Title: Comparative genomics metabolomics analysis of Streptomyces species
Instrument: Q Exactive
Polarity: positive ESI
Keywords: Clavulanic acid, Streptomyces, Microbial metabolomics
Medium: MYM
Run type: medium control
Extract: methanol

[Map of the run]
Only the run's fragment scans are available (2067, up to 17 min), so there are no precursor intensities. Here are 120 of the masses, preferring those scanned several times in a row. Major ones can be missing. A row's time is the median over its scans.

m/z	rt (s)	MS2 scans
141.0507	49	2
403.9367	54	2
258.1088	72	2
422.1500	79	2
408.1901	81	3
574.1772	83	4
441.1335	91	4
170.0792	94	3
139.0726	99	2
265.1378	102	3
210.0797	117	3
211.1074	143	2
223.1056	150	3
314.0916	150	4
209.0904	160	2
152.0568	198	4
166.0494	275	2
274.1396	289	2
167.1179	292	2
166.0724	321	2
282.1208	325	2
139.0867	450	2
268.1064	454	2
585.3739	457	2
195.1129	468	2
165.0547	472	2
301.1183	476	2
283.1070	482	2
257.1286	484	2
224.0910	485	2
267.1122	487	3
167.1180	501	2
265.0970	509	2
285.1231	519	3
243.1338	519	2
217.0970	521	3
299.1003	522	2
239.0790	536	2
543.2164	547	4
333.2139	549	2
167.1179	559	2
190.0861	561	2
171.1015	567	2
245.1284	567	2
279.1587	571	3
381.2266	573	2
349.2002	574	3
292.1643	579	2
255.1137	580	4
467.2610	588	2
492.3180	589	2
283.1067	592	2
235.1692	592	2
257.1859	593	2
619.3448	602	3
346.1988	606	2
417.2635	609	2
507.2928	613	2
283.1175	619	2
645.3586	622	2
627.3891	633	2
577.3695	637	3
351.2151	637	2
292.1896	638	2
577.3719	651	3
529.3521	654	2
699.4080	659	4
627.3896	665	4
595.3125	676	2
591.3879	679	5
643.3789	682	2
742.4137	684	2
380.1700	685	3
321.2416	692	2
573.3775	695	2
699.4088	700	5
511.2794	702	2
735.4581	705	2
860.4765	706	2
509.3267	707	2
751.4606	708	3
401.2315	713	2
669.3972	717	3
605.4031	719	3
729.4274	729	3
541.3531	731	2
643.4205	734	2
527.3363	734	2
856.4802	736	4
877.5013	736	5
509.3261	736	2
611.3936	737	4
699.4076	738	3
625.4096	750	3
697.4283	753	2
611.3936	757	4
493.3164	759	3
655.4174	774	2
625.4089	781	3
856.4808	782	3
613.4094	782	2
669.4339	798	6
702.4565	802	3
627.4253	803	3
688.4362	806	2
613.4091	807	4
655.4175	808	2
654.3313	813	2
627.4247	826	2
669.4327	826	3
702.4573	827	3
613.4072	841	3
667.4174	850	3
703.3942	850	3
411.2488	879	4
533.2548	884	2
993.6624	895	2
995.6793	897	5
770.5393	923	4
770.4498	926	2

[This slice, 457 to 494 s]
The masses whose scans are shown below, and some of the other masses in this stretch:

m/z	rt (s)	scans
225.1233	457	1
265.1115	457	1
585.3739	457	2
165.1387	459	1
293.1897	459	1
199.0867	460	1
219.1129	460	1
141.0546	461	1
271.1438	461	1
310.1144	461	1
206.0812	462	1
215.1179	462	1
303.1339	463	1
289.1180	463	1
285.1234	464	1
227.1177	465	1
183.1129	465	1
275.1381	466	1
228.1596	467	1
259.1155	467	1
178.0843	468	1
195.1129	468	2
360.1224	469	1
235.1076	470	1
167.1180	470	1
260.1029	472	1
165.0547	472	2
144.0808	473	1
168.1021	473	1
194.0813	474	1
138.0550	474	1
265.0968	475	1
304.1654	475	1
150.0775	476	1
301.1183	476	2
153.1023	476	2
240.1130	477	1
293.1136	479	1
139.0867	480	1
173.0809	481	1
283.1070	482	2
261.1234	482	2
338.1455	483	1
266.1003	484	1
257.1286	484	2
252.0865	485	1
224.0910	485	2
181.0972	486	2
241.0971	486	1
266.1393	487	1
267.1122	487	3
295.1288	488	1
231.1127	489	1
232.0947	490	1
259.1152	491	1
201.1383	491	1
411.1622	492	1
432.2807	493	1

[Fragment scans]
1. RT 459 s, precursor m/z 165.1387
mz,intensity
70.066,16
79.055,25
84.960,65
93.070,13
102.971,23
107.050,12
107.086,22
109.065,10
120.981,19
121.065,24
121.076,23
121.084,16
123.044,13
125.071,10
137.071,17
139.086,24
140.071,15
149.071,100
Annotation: Ion formula probably C10H17N2+. This scan alone may not settle the call. Some main peaks are unassigned, so the spectrum may be mixed.

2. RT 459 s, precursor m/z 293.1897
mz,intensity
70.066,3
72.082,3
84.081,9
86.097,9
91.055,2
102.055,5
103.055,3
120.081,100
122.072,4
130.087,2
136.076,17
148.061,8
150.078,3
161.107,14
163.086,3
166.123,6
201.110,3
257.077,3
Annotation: Low-mass fragments fit 86.097 C5H12N+, 84.081 C5H10N+. No formula scored well. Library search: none.

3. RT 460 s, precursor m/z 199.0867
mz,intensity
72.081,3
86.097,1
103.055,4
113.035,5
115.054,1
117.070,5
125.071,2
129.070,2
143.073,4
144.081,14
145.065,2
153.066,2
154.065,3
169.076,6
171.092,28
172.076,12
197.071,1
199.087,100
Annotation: Precursor loses HCN to 172.076, CO to 171.092, CH2O to 169.076, CH3NO to 154.065. Fragments: 172.076 C11H10NO+, 171.092 C11H11N2+, 144.081 C10H10N+. Likely formula C12H10N2O ([M+H]+, ion C12H11N2O+). Confidence 0.85.

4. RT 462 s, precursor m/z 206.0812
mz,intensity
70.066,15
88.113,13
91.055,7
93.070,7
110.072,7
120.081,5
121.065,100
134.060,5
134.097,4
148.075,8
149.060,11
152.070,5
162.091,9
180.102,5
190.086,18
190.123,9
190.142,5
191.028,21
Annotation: Assigned product ions: 162.091 C10H12NO+, 149.060 C9H9O2+, 121.065 C8H9O+, 70.066 C4H8N+. Ion formula probably C11H12NO3+. Confidence 0.65.

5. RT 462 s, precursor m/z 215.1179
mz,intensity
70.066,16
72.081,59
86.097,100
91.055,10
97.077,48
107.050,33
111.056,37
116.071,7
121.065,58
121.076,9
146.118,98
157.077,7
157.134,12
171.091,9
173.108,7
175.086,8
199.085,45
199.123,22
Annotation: Composition C13H15N2O+; not identified further. This scan alone may not settle the call.

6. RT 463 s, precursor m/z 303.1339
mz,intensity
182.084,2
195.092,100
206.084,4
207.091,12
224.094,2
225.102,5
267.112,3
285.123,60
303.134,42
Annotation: Precursor loses H2O to 285.123. Fragment formulas: 285.123 C16H17N2O3+, 225.102 C14H13N2O+, 207.091 C14H11N2+, 195.092 C13H11N2+. Tentatively Aspergillspin B, OCC(O)C(O)CC(O)c1nccc2c1[nH]c1ccccc12 (C16H18N2O4, [M+H]+). Confidence 0.62. Likely class: Harmala alkaloids.
Ranked candidates for C16H18N2O4 [M+H]+:
  Aspergillspin B, OCC(O)C(O)CC(O)c1nccc2c1[nH]c1ccccc12, p=62%
  not listed, p=38%

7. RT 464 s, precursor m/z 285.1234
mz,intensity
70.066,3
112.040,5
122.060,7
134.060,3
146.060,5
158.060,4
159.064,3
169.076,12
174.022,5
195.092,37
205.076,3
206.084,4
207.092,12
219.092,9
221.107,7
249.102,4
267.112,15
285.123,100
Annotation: Comes out with scan 6, and the two masses fit one molecule, C16H18N2O4, as [M+H]+ there and [M+H-H2O]+ here. That would make the ion C16H17N2O3+.
Ranked candidates for C16H16N2O3 [M+H]+:
  4-benzo[g]quinoxalin-3-ylbutane-1,2,3-triol, OCC(O)C(O)Cc1cnc2cc3ccccc3cc2n1, p=12%
  5-(9H-pyrido[3,4-b]indol-1-yl)pent-4-ene-1,2,3-triol, OCC(O)C(O)C=Cc1nccc2c1[nH]c1ccccc12, p=12%
  not listed, p=76%

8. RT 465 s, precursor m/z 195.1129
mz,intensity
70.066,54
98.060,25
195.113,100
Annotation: Assigned product ions: 98.060 C5H8NO+, 70.066 C4H8N+. Tentatively O=C1C2CCCN2C(=O)C2CCCN12 or a related isomer (C10H14N2O2, [M+H]+). Confidence 0.65.

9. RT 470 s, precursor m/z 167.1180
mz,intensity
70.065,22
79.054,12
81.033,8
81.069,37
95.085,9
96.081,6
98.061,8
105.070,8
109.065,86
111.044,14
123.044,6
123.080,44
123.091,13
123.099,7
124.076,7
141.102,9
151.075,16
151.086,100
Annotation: Assigned ions: 151.086 C8H11N2O+, 109.065 C7H9O+. Likely formula C9H14N2O ([M+H]+, ion C9H15N2O+). Confidence 0.73.

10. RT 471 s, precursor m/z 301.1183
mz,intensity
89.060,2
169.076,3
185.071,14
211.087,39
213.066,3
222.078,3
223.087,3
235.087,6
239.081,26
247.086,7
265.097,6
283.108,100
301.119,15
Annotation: Precursor loses H2O to 283.108. Fragment formulas: 283.108 C16H15N2O3+, 247.086 C16H11N2O+, 239.081 C14H11N2O2+, 235.087 C15H11N2O+, 211.087 C13H11N2O+, 185.071 C11H9N2O+. Tentatively 3,4,5-trihydroxy-1-(9H-pyrido[3,4-b]indol-1-yl)pentan-1-one, O=C(CC(O)C(O)CO)c1nccc2c1[nH]c1ccccc12 (C16H16N2O4, [M+H]+). Confidence 0.64. Likely class: Harmala alkaloids.
Ranked candidates for C16H16N2O4 [M+H]+:
  3,4,5-trihydroxy-1-(9H-pyrido[3,4-b]indol-1-yl)pentan-1-one, O=C(CC(O)C(O)CO)c1nccc2c1[nH]c1ccccc12, p=64%
  3,4,5-trihydroxy-2-(9H-pyrido[3,4-b]indol-1-yl)pentanal, O=CC(c1nccc2c1[nH]c1ccccc12)C(O)C(O)CO, p=3%
  not listed, p=33%

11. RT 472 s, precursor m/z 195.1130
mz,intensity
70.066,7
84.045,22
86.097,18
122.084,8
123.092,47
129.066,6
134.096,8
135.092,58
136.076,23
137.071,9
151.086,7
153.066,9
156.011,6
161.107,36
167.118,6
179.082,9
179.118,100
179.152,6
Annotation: Precursor loses C2H4O2 to 135.092. Peaks explained: 137.071 C7H9N2O+, 136.076 C8H10NO+, 135.092 C8H11N2+, 123.092 C7H11N2+, 86.097 C5H12N+, 84.045 C4H6NO+. Composition C10H15N2O2+; not identified further. Confidence 0.93.

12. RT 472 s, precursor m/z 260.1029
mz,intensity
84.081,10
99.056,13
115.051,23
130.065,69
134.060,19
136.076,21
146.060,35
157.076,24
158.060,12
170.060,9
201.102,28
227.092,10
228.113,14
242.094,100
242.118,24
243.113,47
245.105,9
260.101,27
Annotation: Precursor loses H2O to 242.094. Fragments: 201.102 C12H13N2O+, 146.060 C9H8NO+, 130.065 C9H8N+. Likely formula C13H13N3O3 ([M+H]+, ion C13H14N3O3+). Confidence 0.93.
Ranked candidates for C13H13N3O3 [M+H]+:
  O=C1NCC(=O)N2C1CC1(O)c3ccccc3NC21 (in silico), p=13%
  not listed, p=87%

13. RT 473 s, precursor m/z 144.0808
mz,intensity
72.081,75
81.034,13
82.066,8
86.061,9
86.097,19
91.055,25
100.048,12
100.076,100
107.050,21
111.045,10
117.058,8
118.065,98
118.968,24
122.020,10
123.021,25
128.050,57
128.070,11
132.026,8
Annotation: Fragment formulas: 128.050 C9H6N+, 118.065 C8H8N+. Composition C10H10N+; not identified further.

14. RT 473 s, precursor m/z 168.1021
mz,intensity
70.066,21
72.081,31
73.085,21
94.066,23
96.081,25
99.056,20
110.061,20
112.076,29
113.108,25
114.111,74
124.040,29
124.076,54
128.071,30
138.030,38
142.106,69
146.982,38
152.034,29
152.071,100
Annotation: Assigned product ions: 152.071 C8H10NO2+, 124.076 C7H10NO+, 72.081 C4H10N+. Ion formula probably C9H14NO2+. Some main peaks are unassigned, so the spectrum may be mixed.

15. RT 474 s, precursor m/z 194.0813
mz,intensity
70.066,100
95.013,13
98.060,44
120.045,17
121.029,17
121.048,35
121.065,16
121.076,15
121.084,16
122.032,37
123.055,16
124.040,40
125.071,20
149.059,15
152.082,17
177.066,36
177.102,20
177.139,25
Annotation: Precursor loses CH3NO to 149.059. Peaks explained: 124.040 C6H6NO2+, 121.065 C8H9O+, 121.029 C7H5O2+, 120.045 C7H6NO+, 98.060 C5H8NO+, 70.066 C4H8N+. Likely formula C10H11NO3 ([M+H]+, ion C10H12NO3+). Confidence 0.84.
Ranked candidates for C10H11NO3 [M+H]+:
  1-[2-(furan-2-yl)-2-oxoethyl]pyrrolidin-2-one, O=C(CN1CCCC1=O)c1ccco1, p=37%
  not listed, p=63%

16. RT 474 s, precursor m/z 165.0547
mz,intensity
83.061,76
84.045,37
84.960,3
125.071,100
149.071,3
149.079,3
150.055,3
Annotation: Composition C9H9O3+; not identified further. This scan alone may not settle the call. Some main peaks are unassigned, so the spectrum may be mixed.

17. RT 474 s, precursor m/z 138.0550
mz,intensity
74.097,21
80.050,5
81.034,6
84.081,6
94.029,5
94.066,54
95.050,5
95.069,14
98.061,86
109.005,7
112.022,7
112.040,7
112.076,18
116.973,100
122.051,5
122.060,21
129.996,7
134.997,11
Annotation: Precursor loses CO2 to 94.066. Fragment formulas: 112.040 C5H6NO2+, 94.066 C6H8N+. Composition C7H8NO2+; not identified further. Some main peaks are unassigned, so the spectrum may be mixed.

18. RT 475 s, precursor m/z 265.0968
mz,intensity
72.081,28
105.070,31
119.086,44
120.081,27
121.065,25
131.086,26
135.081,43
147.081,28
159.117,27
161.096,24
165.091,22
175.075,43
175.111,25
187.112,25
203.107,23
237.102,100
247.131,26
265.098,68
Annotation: Precursor loses CO to 237.102. Ion formula probably C16H13N2O2+. Possibly formed in the source.

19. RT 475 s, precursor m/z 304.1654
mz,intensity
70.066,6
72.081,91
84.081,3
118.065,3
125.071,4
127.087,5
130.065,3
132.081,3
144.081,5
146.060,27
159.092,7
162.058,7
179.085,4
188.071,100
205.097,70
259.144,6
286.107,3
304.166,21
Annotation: Fragment formulas: 205.097 C11H13N2O2+, 188.071 C11H10NO2+, 159.092 C10H11N2+, 146.060 C9H8NO+, 72.081 C4H10N+, 70.066 C4H8N+. Likely Val-trp, CC(C)C(N)C(=O)NC(Cc1c[nH]c2ccccc12)C(=O)O or a close isomer (C16H21N3O3, [M+H]+). Confidence 0.87. Likely class: Carboxylic acids and derivatives.

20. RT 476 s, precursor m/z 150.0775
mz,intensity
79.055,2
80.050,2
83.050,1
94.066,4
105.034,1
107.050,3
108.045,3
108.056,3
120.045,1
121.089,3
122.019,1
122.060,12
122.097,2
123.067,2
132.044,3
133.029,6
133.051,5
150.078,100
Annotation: Precursor loses NH3 to 133.051. Fragment formulas: 133.051 C6H5N4+, 108.056 C5H6N3+. Likely formula C6H7N5 ([M+H]+, ion C6H8N5+).

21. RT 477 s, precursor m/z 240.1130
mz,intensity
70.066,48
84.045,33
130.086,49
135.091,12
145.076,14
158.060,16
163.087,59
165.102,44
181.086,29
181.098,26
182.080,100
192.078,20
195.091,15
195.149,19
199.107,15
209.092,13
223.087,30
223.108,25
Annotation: Precursor loses NH3 to 223.087, CH3NO to 195.091. Ion formula probably C14H14N3O+. Another ion of the same compound would help confirm this. Some main peaks are unassigned, so the spectrum may be mixed.

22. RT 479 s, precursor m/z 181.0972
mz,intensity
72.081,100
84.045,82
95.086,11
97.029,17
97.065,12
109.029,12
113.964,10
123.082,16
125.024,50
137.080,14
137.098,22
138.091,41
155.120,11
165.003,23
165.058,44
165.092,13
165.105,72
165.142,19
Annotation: Precursor loses HNCO to 138.091. Composition C9H13N2O2+; not identified further. This scan alone may not settle the call. Some main peaks are unassigned, so the spectrum may be mixed.

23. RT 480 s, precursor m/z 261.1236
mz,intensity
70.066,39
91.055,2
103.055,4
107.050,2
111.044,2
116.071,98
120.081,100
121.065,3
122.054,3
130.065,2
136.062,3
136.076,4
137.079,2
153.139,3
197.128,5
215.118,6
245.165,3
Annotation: Likely cyclo(tyrosyl-prolyl), O=C1NC(Cc2ccc(O)cc2)C(=O)N2CCCC12 or a close isomer (C14H16N2O3, [M+H]+). Confidence 0.71. Likely class: Carboxylic acids and derivatives.

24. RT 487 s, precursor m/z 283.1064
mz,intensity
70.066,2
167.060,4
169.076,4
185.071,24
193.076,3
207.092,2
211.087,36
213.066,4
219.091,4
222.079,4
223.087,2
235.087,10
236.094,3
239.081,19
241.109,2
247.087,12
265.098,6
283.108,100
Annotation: Precursor loses 2 H2O to 247.087, CH2O2 + H2O to 219.091. Peaks explained: 247.087 C16H11N2O+, 239.081 C14H11N2O2+, 211.087 C13H11N2O+, 185.071 C11H9N2O+. Likely formula C16H14N2O3 ([M+H]+, ion C16H15N2O3+). Confidence 0.86.

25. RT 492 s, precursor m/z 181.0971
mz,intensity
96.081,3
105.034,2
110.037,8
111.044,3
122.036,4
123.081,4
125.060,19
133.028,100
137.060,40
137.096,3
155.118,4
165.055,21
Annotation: Ion formula probably C9H13N2O2+. This scan alone may not settle the call. Some main peaks are unassigned, so the spectrum may be mixed.

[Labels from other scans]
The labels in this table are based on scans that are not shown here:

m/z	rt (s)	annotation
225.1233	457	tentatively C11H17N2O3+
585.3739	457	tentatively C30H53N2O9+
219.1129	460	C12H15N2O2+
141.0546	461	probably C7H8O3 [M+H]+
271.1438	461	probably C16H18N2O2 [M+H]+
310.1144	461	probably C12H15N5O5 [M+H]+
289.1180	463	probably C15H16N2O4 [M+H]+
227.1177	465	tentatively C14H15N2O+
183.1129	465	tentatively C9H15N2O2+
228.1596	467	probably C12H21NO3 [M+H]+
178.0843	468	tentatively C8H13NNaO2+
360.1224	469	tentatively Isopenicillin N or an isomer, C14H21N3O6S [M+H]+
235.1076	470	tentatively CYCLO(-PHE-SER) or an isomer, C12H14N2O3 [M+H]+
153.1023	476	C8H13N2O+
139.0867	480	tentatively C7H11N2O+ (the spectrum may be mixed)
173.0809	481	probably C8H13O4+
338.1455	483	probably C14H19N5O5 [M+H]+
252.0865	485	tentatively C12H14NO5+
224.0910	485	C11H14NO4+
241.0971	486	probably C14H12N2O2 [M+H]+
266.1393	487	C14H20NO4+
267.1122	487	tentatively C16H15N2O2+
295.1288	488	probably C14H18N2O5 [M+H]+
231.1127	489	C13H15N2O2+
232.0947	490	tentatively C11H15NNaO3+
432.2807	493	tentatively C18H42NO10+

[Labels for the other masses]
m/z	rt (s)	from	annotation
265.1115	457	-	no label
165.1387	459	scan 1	tentatively C10H17N2+ (the spectrum may be mixed)
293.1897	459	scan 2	no label
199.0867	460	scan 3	probably C12H10N2O [M+H]+
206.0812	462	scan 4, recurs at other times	tentatively C11H12NO3+ (perhaps background, or a peak's tail)
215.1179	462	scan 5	probably C13H15N2O+
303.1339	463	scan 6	tentatively Aspergillspin B, C16H18N2O4 [M+H]+
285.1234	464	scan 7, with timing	probably [M+H-H2O]+ of the molecule that gives 303.1339 (tentatively Aspergillspin B)
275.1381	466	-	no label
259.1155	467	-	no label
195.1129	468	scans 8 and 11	tentatively O=C1C2CCCN2C(=O)C2CCCN12 or an isomer, C10H14N2O2 [M+H]+
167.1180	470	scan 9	probably C9H14N2O [M+H]+
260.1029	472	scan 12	probably C13H13N3O3 [M+H]+
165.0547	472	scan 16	probably C9H9O3+ (the spectrum may be mixed)
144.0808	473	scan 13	probably C10H10N+
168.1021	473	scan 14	tentatively C9H14NO2+ (the spectrum may be mixed)
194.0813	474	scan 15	probably C10H11NO3 [M+H]+
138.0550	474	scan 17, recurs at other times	probably C7H8NO2+ (the spectrum may be mixed) (perhaps background, or a peak's tail)
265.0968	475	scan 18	tentatively C16H13N2O2+
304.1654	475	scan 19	likely Val-trp or an isomer, C16H21N3O3 [M+H]+
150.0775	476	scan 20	probably C6H7N5 [M+H]+
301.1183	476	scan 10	tentatively 3,4,5-trihydroxy-1-(9H-pyrido[3,4-b]indol-1-yl)pentan-1-one, C16H16N2O4 [M+H]+
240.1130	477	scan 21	tentatively C14H14N3O+ (the spectrum may be mixed)
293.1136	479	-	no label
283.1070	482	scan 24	probably C16H14N2O3 [M+H]+
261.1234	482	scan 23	likely cyclo(tyrosyl-prolyl) or an isomer, C14H16N2O3 [M+H]+
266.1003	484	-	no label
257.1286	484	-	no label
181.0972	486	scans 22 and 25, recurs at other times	probably C9H13N2O2+ (the spectrum may be mixed) (perhaps background, or a peak's tail)
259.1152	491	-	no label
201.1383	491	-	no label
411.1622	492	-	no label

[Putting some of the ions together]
- At 463 s, 2 masses probably come from one molecule, tentatively Aspergillspin B (C16H18N2O4): 303.1339 [M+H]+ and 285.1234 [M+H-H2O]+.